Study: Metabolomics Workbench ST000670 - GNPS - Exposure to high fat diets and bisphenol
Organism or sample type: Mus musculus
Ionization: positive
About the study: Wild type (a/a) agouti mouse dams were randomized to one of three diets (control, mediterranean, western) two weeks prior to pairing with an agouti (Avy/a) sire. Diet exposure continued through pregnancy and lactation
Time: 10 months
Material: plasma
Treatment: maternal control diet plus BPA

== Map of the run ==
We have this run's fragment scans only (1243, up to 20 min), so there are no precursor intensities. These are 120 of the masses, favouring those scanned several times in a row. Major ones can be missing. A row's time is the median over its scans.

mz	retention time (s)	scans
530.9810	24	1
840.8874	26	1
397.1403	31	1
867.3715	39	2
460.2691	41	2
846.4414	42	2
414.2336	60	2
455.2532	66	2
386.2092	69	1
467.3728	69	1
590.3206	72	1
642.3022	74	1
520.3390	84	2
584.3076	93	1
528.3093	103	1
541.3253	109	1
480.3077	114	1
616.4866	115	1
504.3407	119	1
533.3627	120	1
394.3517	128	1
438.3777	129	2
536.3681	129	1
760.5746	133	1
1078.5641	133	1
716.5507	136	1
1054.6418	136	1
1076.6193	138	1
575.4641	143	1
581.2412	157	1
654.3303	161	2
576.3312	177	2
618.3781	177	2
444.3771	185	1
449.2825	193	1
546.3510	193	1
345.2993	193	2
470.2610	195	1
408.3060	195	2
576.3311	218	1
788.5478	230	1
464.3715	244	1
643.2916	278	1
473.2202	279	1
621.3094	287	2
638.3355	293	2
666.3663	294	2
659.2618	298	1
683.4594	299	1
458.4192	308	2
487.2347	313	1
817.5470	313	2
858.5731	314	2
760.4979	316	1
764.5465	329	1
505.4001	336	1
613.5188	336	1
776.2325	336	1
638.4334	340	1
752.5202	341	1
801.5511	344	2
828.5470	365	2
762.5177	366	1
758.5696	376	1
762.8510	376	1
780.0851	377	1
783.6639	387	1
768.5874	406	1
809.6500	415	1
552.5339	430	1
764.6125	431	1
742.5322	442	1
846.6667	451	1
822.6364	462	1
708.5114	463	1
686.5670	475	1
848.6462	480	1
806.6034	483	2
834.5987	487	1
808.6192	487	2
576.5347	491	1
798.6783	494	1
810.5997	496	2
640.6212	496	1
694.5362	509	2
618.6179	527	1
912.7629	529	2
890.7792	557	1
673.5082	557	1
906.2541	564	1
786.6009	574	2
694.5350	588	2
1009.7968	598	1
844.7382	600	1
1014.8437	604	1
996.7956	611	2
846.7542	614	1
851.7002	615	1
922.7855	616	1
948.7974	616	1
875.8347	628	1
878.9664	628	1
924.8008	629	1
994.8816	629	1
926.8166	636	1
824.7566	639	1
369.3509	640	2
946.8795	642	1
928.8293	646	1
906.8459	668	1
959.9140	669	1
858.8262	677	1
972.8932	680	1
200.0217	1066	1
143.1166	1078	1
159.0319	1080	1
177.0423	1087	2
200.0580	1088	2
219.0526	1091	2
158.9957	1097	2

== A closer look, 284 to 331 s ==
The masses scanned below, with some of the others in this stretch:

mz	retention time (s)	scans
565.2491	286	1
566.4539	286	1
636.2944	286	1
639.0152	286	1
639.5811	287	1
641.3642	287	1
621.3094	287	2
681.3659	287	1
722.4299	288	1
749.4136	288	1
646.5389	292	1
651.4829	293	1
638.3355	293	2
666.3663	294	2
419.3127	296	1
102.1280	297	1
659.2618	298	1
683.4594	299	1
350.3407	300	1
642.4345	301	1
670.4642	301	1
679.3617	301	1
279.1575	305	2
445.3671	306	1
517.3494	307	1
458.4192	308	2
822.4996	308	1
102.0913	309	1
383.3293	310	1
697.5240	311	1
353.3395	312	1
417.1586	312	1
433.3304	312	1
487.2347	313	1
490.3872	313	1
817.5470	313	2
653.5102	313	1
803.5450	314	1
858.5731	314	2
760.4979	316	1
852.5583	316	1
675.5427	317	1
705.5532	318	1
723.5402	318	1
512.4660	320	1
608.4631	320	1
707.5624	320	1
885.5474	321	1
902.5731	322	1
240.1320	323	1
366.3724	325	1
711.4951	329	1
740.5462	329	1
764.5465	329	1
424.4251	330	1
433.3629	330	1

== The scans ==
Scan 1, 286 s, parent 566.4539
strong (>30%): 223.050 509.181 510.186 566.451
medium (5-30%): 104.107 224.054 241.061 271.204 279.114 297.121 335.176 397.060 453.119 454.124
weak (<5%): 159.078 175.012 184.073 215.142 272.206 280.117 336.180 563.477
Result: Best ion formula, uncertain: C30H65NO6P+.

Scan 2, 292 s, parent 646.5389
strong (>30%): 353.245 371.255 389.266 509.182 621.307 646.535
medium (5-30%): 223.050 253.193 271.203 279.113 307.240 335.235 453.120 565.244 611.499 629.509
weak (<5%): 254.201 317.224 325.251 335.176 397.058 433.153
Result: Ion C40H72NO5+, likely [M+NH4]+ of C40H68O5; structure open.

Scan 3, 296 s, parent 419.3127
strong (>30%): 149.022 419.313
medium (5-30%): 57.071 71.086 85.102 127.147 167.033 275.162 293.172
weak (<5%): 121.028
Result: Tentatively Diisononyl phthalate, CC(C)CCCCCCOC(=O)c1ccccc1C(=O)OCCCCCCC(C)C or a related isomer (C26H42O4, [M+H]+). Class: Benzene and substituted derivatives.
Peak formulas, by exact mass:
- 71.086 C5H11+
- 85.102 C6H13+
- 127.147 C9H19+
- 149.022 C8H5O3+
- 167.033 C8H7O4+
- 275.162 C17H23O3+ (C9H20O lost)
- 293.172 C17H25O4+ (C9H18 lost)
- 419.313 C26H43O4+ precursor

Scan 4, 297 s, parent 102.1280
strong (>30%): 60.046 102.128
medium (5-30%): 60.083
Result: Best ion formula, uncertain: C6H16N+.

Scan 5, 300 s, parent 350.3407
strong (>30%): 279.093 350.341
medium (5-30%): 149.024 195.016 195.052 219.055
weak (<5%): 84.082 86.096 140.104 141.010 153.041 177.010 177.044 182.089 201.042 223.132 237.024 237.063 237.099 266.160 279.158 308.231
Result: Fragments with one fitting formula: 86.096 C5H12N+, 84.082 C5H10N+.

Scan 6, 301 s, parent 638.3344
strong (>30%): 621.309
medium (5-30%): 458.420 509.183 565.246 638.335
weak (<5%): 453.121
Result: Best ion formula, uncertain: C33H54NO7P2+.
Peak formulas, by exact mass:
- 509.183 C25H35O7P2+ (C8H19N lost)
- 565.246 C29H43O7P2+ (C4H11N lost)
- 621.309 C33H51O7P2+ (NH3 lost)
- 638.335 C33H54NO7P2+ precursor
Structure candidates for C33H50O7P2 [M+NH4]+, most likely first:
- CC(C)(C)c1ccc(OP2OCC3(CO2)COP(=O)(Oc2ccc(C(C)(C)C)cc2C(C)(C)C)OC3)c(C(C)(C)C)c1 (39%)
- something else (61%)

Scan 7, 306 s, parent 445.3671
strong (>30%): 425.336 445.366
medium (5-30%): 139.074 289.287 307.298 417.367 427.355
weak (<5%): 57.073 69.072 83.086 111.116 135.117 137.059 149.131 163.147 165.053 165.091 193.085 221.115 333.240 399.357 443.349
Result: The ion is C29H49O3+.

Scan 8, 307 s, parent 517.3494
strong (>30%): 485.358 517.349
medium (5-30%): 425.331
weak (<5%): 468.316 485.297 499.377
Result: Best ion formula, uncertain: C29H50NaO6+. This ion alone may not settle the call.

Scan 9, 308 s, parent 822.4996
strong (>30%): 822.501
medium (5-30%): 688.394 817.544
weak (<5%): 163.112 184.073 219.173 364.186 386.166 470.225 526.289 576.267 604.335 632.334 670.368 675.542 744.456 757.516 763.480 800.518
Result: Best ion formula, uncertain: C48H69N3NaO7+. This ion alone may not settle the call.
Peak formulas, by exact mass:
- 163.112 C11H15O+
- 219.173 C15H23O+
- 757.516 C47H69N2O6+ (CNNaO lost)
- 822.501 C48H69N3NaO7+ precursor

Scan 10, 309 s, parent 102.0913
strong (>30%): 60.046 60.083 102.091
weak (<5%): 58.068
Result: Best ion formula, uncertain: C5H12NO+.

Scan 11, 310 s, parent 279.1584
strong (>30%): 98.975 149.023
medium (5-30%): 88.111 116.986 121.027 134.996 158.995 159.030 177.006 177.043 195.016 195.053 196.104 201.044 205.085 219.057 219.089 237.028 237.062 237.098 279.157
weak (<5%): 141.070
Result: The ion is C16H23O4+. May be an in-source fragment.

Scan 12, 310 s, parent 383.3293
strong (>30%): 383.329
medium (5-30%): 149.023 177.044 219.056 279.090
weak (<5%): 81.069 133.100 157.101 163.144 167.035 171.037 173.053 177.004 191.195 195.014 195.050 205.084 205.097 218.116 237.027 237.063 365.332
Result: Fragments with one fitting formula: 157.101 C12H13+.

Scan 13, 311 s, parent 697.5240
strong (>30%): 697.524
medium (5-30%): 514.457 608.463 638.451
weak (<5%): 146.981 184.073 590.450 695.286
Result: Ion C37H75N2NaO6P+, likely [M+Na]+ of C37H75N2O6P; structure open. Class: Sphingolipids.
Peak formulas, by exact mass:
- 638.451 C34H66NNaO6P+ (C3H9N lost)
- 697.524 C37H75N2NaO6P+ precursor

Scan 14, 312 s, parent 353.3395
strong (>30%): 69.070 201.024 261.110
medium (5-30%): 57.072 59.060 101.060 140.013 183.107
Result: Fragments with one fitting formula: 101.060 C5H9O2+, 69.070 C5H9+, 59.060 C2H7N2+.

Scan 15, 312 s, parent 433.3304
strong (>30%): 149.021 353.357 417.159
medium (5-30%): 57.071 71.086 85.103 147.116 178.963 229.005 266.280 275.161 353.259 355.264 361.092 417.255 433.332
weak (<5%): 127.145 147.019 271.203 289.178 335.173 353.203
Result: Best ion formula, uncertain: C27H45O4+. This spectrum alone may not be enough to confirm it. Much of the strong signal is not assigned to this ion.

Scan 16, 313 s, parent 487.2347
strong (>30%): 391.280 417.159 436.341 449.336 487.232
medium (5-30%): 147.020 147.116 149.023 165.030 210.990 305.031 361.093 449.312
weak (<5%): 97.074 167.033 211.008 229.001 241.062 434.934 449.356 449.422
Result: Best ion formula, uncertain: C24H41O6P2+. A better scan would help confirm this.

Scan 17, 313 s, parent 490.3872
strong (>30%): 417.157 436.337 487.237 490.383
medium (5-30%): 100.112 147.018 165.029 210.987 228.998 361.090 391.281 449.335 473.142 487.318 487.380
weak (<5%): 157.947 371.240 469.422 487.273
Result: Best ion formula, uncertain: C30H52NO4+. A better scan would help confirm this. Much of the strong signal is not assigned to this ion.

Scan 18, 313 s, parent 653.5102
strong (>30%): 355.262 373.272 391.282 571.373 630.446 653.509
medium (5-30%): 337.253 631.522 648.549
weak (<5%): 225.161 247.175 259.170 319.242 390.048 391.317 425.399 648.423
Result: Best ion formula, uncertain: C42H69O5+.
Peak formulas, by exact mass:
- 319.242 C24H31+
- 337.253 C24H33O+
- 355.262 C24H35O2+
- 373.272 C24H37O3+
- 391.282 C24H39O4+
- 653.509 C42H69O5+ precursor

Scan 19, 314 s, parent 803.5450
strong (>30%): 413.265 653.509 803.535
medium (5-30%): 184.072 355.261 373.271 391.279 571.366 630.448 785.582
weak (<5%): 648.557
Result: Best ion formula, uncertain: C48H76NaO8+.
Peak formulas, by exact mass:
- 391.279 C22H40NaO4+
- 803.535 C48H76NaO8+ precursor

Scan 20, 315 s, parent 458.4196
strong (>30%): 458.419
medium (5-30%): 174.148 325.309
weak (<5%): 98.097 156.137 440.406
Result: The ion is C27H56NO4+. Class: Fatty Acyls.
Peak formulas, by exact mass:
- 98.097 C6H12N+
- 156.137 C9H18NO+
- 174.148 C9H20NO2+
- 325.309 C21H41O2+ (C6H15NO2 lost)
- 440.406 C27H54NO3+ (H2O lost)
- 458.419 C27H56NO4+ precursor

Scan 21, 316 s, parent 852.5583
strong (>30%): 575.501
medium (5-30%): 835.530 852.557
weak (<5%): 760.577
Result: Ion C43H83NO13P+, likely [M+NH4]+ of C43H79O13P; structure open. Class: Glycerophospholipids.
Peak formulas, by exact mass:
- 575.501 C37H67O4+
- 835.530 C43H80O13P+ (NH3 lost)
- 852.557 C43H83NO13P+ precursor

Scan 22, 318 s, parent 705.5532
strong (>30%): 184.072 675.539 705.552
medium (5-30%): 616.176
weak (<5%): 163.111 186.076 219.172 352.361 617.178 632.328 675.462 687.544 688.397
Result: Best ion formula, uncertain: C38H78N2O7P+.
Peak formulas, by exact mass:
- 184.072 C5H15NO4P+
- 219.172 C15H23O+
- 675.539 C37H76N2O6P+ (CH2O lost)
- 705.552 C38H78N2O7P+ precursor

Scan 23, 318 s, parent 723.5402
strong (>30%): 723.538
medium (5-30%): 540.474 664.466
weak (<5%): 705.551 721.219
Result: A weak lead: SM 34:2;O2, C39H77N2O6P, [M+Na]+.
Peak formulas, by exact mass:
- 664.466 C36H68NNaO6P+ (C3H9N lost)
- 723.538 C39H77N2NaO6P+ precursor

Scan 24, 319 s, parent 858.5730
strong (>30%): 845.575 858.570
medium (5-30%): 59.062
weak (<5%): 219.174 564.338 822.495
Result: Best ion formula, uncertain: C50H76N5O7+. This ion alone may not settle the call.

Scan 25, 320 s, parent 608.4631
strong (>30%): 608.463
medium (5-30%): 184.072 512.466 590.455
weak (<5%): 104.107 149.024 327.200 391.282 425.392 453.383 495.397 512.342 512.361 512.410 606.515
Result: Fragments are those of a lysophosphatidylcholine. Mass fits LPC 24:0, C32H66NO7P, as [M+H]+. Branching and the place of the chain on the backbone are not determined.
Peak formulas, by exact mass:
- 104.107 C5H14NO+
- 149.024 C8H5O3+
- 184.072 C5H15NO4P+
- 512.466 C31H62NO4+ (CH5O3P lost)
- 590.455 C32H65NO6P+ (H2O lost)
- 608.463 C32H67NO7P+ precursor

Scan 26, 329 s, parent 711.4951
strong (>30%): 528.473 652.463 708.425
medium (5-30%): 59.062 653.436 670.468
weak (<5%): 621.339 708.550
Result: Best ion formula, uncertain: C42H67N2O7+. This ion alone may not settle the call.

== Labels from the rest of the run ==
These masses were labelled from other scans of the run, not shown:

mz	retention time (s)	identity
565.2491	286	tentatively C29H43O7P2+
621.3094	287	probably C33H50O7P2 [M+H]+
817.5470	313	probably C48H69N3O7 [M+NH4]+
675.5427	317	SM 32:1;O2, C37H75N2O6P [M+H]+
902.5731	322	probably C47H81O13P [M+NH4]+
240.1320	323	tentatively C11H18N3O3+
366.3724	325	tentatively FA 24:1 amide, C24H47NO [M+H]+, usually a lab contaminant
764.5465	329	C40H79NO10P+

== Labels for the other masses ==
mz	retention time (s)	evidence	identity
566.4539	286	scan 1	tentatively C30H65NO6P+
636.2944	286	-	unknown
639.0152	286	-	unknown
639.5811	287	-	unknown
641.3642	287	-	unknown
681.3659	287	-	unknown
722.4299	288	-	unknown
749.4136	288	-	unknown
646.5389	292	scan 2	probably C40H68O5 [M+NH4]+
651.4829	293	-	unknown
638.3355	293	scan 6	tentatively C33H54NO7P2+
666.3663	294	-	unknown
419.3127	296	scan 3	tentatively Diisononyl phthalate or an isomer, C26H42O4 [M+H]+, usually a lab contaminant
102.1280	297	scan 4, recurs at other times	tentatively C6H16N+ (perhaps background, or a peak's tail)
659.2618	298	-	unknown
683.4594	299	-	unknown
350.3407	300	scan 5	unknown
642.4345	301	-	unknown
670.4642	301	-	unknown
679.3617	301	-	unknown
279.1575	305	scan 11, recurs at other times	probably C16H23O4+ (perhaps background, or a peak's tail)
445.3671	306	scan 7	probably C29H49O3+
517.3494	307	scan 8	tentatively C29H50NaO6+
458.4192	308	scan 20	C27H56NO4+
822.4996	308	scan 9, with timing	probably [M+Na]+ of the molecule that gives 817.5470 (C48H69N3O7)
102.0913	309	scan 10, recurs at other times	tentatively C5H12NO+ (perhaps background, or a peak's tail)
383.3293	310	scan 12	unknown
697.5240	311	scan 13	probably C37H75N2O6P [M+Na]+
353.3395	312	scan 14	unknown
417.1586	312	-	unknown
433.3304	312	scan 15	tentatively C27H45O4+ (the spectrum may be mixed)
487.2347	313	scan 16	tentatively C24H41O6P2+
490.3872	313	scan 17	tentatively C30H52NO4+ (the spectrum may be mixed)
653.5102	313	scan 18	tentatively C42H69O5+
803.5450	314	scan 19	tentatively C48H76NaO8+
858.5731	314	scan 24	tentatively C50H76N5O7+
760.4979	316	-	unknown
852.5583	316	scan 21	probably C43H79O13P [M+NH4]+
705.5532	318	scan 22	tentatively C38H78N2O7P+
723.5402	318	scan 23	tentatively SM 34:2;O2, C39H77N2O6P [M+Na]+
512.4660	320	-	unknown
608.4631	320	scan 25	LPC 24:0, C32H66NO7P [M+H]+
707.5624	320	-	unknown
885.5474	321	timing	probably [M+H]+ of the molecule that gives 902.5731 (C47H81O13P)
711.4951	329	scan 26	tentatively C42H67N2O7+
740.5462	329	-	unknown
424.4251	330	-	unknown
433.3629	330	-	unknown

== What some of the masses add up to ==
- At 313 s, 2 masses probably come from one molecule, C48H69N3O7: 817.5470 [M+NH4]+ and 822.4996 [M+Na]+.
- At 322 s, 2 masses probably come from one molecule, C47H81O13P: 902.5731 [M+NH4]+ and 885.5474 [M+H]+.